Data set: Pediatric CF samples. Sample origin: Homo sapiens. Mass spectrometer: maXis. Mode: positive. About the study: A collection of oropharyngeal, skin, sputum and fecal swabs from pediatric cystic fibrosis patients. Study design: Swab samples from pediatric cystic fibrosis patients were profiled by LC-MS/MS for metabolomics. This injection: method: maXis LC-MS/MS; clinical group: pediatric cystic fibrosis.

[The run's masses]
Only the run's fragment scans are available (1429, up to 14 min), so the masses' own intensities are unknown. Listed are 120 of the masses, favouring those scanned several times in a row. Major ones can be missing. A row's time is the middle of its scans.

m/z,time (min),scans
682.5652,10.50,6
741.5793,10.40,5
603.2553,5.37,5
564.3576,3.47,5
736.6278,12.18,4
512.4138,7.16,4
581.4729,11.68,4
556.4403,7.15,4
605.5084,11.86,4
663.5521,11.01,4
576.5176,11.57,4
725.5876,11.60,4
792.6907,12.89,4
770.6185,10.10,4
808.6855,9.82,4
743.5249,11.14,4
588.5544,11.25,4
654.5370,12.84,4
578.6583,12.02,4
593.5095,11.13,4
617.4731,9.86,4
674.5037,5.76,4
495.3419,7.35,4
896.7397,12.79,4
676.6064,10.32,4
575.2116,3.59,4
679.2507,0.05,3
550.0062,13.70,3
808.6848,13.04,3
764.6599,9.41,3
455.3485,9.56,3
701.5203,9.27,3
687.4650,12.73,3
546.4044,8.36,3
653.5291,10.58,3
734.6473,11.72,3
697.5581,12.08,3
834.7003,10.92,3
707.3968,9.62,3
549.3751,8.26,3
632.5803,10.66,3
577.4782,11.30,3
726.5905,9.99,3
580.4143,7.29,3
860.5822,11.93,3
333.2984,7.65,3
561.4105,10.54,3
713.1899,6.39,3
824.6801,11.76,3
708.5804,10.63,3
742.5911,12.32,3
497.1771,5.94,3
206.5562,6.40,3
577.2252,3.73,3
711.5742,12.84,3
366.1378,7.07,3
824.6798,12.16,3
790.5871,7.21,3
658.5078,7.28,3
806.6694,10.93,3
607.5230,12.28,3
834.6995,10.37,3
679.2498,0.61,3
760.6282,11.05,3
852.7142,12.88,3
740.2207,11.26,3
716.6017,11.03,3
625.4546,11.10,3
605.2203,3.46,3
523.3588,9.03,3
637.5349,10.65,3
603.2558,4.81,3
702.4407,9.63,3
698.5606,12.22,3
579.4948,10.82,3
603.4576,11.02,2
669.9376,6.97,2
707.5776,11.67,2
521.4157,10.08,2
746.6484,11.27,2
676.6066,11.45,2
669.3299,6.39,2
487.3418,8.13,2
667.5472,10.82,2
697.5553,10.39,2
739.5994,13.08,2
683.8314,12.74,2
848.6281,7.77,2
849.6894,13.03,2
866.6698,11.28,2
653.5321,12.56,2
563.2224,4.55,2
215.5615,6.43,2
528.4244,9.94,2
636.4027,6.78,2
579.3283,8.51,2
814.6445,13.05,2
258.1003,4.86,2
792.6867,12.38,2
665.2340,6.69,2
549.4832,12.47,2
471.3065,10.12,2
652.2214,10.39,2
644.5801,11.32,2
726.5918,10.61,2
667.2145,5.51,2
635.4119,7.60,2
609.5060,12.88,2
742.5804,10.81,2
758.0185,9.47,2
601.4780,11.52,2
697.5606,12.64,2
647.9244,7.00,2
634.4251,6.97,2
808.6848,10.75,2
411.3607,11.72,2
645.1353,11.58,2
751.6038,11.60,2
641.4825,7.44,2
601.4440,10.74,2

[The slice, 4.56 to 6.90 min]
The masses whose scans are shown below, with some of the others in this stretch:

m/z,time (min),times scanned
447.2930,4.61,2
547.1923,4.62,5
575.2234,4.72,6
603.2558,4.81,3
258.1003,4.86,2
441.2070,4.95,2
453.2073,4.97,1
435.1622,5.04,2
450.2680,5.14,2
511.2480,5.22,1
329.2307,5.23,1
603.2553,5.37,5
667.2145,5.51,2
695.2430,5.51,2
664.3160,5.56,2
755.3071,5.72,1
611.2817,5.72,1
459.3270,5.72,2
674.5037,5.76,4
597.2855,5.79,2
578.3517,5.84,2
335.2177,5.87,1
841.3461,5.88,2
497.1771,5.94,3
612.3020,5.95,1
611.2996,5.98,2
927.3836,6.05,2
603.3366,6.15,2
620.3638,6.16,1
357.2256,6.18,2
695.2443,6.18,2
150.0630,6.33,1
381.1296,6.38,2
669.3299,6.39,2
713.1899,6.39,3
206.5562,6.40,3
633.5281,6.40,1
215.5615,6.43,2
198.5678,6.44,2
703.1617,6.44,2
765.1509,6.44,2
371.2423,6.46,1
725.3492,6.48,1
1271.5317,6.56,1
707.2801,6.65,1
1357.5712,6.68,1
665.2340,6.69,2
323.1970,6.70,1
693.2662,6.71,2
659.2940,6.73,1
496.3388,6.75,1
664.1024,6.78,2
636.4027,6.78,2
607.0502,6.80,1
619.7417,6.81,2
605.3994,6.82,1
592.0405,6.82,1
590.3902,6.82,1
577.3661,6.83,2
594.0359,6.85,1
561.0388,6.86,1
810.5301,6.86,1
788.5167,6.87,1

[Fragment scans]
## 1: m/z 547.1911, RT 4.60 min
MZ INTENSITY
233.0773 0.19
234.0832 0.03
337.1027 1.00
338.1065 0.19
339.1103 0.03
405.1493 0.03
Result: Ranked ion formulas (unconfirmed): C27H35N2O6S2+ 0.10.

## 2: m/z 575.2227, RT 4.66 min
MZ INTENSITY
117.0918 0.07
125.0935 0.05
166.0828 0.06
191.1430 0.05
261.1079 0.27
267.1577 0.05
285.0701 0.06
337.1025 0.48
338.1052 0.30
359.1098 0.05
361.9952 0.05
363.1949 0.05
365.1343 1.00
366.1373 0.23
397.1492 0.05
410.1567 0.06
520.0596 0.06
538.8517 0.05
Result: Ion C31H36NaO9+, likely [M+Na]+ of C31H36O9; structure open. This scan alone may not settle the call. (p = 0.74).
Fragment ions: 125.0935 C6H14NaO+ | 191.1430 C13H19O+ | 261.1079 C13H18NaO4+ | 267.1577 C15H23O4+ | 337.1025 C18H18NaO5+ | 363.1949 C24H27O3+ | 365.1343 C20H22NaO5+ | 397.1492 C19H25O9+ (C12H11Na lost)

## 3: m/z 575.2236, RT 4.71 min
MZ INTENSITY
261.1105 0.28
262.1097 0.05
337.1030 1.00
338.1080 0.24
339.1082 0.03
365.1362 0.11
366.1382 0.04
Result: Tentative composition C31H36NaO9+. (p = 0.60).
Fragment ions: 261.1105 C15H17O4+ | 337.1030 C18H18NaO5+

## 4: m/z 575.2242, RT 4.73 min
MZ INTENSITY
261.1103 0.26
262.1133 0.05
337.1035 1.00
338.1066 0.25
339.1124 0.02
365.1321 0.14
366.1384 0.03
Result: Tentative composition C31H36NaO9+. (p = 0.60).
Fragment ions: 337.1035 C18H18NaO5+

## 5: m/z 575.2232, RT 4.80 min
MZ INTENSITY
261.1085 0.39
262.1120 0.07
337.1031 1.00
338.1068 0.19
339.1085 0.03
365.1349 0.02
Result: Tentative composition C31H36NaO9+. (p = 0.60).
Fragment ions: 261.1085 C13H18NaO4+ | 337.1031 C18H18NaO5+

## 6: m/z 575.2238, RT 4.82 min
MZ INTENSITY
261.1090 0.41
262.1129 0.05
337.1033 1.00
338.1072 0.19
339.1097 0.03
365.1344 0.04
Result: Tentative composition C31H36NaO9+. (p = 0.60).
Fragment ions: 261.1090 C13H18NaO4+ | 337.1033 C18H18NaO5+ | 365.1344 C20H22NaO5+

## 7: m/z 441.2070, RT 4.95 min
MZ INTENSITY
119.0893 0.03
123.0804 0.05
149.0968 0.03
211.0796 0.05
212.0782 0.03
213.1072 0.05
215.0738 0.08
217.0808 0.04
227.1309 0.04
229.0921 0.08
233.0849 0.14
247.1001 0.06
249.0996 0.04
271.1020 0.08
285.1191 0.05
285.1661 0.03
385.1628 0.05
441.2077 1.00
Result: Tentative composition C20H34NaO9+. Another ion of the same compound would help confirm this.

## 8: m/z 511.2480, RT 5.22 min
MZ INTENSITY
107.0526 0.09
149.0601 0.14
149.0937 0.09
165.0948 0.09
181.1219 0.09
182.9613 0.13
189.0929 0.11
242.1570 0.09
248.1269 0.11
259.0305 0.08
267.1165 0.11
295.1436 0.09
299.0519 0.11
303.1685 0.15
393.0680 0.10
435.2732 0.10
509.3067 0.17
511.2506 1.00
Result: Tentative composition C22H35N6O8+. The call may need more than this one scan.

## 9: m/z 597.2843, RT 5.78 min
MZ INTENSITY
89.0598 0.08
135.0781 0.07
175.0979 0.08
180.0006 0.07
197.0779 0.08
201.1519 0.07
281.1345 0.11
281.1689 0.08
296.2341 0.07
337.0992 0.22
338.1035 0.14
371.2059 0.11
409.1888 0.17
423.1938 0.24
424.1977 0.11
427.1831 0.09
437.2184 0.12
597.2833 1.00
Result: By mass alone: 89.0598 C4H9O2+. Often a marker: 89.0598 (polyethylene glycol unit); isomers are possible.

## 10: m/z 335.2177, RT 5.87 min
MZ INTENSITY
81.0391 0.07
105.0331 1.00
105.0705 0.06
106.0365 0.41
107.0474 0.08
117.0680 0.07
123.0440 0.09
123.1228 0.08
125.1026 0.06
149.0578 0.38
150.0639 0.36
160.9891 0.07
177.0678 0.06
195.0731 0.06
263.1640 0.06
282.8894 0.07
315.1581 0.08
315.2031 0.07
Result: Tentative composition C18H32NaO4+. This scan alone may not settle the call. (p = 0.84).
Fragment ions: 105.0331 C7H5O+ | 105.0705 C8H9+ | 107.0474 C5H8NaO+ | 123.0440 C7H7O2+ | 149.0578 C7H10NaO2+ (C11H22O2 lost)

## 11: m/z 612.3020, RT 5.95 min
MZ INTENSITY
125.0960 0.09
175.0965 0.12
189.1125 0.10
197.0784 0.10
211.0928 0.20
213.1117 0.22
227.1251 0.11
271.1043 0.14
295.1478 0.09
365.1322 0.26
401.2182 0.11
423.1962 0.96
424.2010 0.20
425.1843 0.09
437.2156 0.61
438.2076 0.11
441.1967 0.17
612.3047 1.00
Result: By mass alone: 125.0960 C8H13O+.

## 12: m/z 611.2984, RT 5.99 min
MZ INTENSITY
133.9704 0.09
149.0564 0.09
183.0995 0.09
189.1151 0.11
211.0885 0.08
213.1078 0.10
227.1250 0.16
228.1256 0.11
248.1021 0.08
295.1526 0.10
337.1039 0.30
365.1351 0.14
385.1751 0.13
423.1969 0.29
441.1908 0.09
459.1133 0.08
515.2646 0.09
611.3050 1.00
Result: Tentative composition C29H48NaO12+. This scan alone may not settle the call.

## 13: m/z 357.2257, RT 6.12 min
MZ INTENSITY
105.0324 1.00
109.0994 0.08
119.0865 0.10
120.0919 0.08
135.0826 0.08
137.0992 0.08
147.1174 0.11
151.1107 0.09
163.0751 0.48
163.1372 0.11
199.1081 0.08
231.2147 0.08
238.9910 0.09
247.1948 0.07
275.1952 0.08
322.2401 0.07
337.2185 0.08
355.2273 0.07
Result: Tentative composition C19H33O6+. The call may need more than this one scan. (p = 0.67).
Fragment ions: 105.0324 C7H5O+ | 151.1107 C10H15O+ | 163.0751 C10H11O2+

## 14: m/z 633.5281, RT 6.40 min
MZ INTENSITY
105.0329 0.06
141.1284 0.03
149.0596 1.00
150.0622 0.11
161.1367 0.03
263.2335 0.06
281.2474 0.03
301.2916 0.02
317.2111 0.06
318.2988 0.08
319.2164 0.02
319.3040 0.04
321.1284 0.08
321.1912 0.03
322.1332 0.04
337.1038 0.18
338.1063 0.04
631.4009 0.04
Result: Tentative composition C36H73O8+. This scan alone may not settle the call. (p = 0.87).
Fragment ions: 105.0329 C7H5O+ | 149.0596 C9H9O2+ | 317.2111 C20H29O3+

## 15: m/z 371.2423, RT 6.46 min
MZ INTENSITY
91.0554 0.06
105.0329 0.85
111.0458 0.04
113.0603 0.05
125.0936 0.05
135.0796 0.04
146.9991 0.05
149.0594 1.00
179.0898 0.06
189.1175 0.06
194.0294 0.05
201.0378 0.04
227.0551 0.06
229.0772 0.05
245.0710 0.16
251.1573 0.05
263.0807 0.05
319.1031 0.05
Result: Ranked ion formulas (unconfirmed): C20H35O6+ 0.47.

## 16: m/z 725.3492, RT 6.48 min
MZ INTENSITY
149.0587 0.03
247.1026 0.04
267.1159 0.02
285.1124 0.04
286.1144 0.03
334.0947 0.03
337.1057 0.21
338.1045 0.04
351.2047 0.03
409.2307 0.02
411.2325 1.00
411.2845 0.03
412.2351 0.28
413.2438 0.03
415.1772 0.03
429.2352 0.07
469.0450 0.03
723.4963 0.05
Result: Tentative composition C38H54NaO12+. (p = 0.52).
Fragment ions: 285.1124 C17H17O4+ | 337.1057 C20H17O5+ | 411.2325 C20H36NaO7+

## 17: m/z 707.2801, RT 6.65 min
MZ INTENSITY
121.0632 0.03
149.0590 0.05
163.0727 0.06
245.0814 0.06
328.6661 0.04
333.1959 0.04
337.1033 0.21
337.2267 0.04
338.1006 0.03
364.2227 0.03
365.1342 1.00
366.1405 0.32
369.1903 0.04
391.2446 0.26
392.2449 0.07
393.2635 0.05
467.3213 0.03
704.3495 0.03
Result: Tentative composition C40H44NaO10+. (p = 0.57).
Fragment ions: 149.0590 C9H9O2+ | 163.0727 C8H12NaO2+ | 245.0814 C14H13O4+ | 337.1033 C18H18NaO5+ | 365.1342 C20H22NaO5+ | 369.1903 C19H29O7+

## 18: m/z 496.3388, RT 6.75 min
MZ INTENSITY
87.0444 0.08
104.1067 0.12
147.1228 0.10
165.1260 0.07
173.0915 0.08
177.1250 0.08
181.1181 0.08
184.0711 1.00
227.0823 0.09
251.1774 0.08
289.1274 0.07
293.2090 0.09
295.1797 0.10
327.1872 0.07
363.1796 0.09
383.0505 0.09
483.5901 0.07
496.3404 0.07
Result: Tentative composition C24H51NO7P+.

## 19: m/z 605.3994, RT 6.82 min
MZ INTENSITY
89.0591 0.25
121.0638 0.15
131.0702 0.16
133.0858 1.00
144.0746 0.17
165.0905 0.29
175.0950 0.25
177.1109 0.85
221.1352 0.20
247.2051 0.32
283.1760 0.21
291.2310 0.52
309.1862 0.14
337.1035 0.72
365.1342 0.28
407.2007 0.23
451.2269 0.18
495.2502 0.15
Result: By mass alone: 133.0858 C6H13O3+, 131.0702 C6H11O3+, 89.0591 C4H9O2+. Often a marker: 133.0858 (polyethylene glycol unit), 89.0591 (polyethylene glycol unit); isomers are possible.

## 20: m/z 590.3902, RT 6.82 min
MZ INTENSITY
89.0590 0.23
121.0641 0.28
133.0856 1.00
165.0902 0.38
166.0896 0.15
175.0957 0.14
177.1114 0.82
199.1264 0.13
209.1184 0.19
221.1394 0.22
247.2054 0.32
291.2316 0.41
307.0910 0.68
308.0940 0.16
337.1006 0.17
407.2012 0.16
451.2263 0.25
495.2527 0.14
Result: By mass alone: 133.0856 C6H13O3+, 89.0590 C4H9O2+. Often a marker: 133.0856 (polyethylene glycol unit), 89.0590 (polyethylene glycol unit); isomers are possible.

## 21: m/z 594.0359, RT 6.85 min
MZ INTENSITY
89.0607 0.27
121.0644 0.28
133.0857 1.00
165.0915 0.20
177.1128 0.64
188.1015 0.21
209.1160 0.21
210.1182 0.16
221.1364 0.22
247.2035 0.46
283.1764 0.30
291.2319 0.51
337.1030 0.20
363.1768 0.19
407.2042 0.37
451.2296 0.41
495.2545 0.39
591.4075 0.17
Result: By mass alone: 133.0857 C6H13O3+. Often a marker: 133.0857 (polyethylene glycol unit); isomers are possible.

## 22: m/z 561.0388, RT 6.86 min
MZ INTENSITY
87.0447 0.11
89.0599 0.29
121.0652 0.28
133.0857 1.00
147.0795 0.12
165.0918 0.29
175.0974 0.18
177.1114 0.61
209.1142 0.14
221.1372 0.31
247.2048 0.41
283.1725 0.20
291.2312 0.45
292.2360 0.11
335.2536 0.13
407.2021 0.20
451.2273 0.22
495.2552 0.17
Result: By mass alone: 133.0857 C6H13O3+, 121.0652 C8H9O+, 89.0599 C4H9O2+. Often a marker: 133.0857 (polyethylene glycol unit), 89.0599 (polyethylene glycol unit); isomers are possible.

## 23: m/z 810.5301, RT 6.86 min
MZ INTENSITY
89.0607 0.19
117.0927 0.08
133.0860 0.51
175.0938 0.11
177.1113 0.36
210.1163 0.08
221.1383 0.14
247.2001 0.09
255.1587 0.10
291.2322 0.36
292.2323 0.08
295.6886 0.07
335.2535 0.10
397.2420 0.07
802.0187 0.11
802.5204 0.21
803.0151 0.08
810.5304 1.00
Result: By mass alone: 133.0860 C6H13O3+. Often a marker: 133.0860 (polyethylene glycol unit); isomers are possible.

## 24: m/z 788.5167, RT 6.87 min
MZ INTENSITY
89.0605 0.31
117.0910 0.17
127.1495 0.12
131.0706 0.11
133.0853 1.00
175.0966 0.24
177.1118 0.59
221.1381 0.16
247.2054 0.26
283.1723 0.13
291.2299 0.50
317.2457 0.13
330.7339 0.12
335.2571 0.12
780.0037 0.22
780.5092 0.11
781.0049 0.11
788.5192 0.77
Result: By mass alone: 131.0706 C6H11O3+, 117.0910 C6H13O2+.

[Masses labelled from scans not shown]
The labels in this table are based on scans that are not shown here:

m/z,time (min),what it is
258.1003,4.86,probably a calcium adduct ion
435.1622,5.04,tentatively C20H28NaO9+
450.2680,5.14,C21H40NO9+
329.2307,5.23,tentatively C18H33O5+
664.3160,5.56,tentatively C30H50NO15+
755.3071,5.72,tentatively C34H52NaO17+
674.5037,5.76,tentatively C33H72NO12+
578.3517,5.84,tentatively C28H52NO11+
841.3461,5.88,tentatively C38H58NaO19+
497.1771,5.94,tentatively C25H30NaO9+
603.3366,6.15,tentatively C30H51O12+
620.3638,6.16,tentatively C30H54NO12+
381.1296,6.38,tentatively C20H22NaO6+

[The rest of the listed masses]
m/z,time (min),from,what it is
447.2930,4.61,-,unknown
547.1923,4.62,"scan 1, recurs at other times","unknown (perhaps background, or a peak's tail)"
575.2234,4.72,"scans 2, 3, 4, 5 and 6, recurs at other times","probably C31H36O9 [M+Na]+ (perhaps background, or a peak's tail)"
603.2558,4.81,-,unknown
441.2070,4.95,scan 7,tentatively C20H34NaO9+
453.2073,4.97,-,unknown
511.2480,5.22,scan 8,tentatively C22H35N6O8+
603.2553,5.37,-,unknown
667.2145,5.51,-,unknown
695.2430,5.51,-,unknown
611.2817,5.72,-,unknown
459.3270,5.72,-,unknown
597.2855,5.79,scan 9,unknown
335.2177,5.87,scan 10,tentatively C18H32NaO4+
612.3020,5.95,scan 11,unknown
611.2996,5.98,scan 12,tentatively C29H48NaO12+
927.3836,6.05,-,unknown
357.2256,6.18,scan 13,tentatively C19H33O6+
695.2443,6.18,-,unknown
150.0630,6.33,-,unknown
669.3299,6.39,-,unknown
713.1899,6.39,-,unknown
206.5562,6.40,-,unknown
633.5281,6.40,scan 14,tentatively C36H73O8+
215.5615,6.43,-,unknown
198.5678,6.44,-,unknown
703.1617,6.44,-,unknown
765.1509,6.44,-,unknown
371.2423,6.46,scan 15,unknown
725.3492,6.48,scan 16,tentatively C38H54NaO12+
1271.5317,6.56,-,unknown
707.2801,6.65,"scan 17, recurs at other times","tentatively C40H44NaO10+ (perhaps background, or a peak's tail)"
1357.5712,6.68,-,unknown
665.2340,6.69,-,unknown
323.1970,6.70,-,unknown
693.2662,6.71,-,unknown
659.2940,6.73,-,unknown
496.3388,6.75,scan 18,tentatively C24H51NO7P+
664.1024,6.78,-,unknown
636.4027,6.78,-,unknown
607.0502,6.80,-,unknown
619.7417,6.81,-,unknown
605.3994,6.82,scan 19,unknown
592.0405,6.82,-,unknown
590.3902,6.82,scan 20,unknown
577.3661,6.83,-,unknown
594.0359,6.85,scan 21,unknown
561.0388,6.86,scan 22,unknown
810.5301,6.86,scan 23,unknown
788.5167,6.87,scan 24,unknown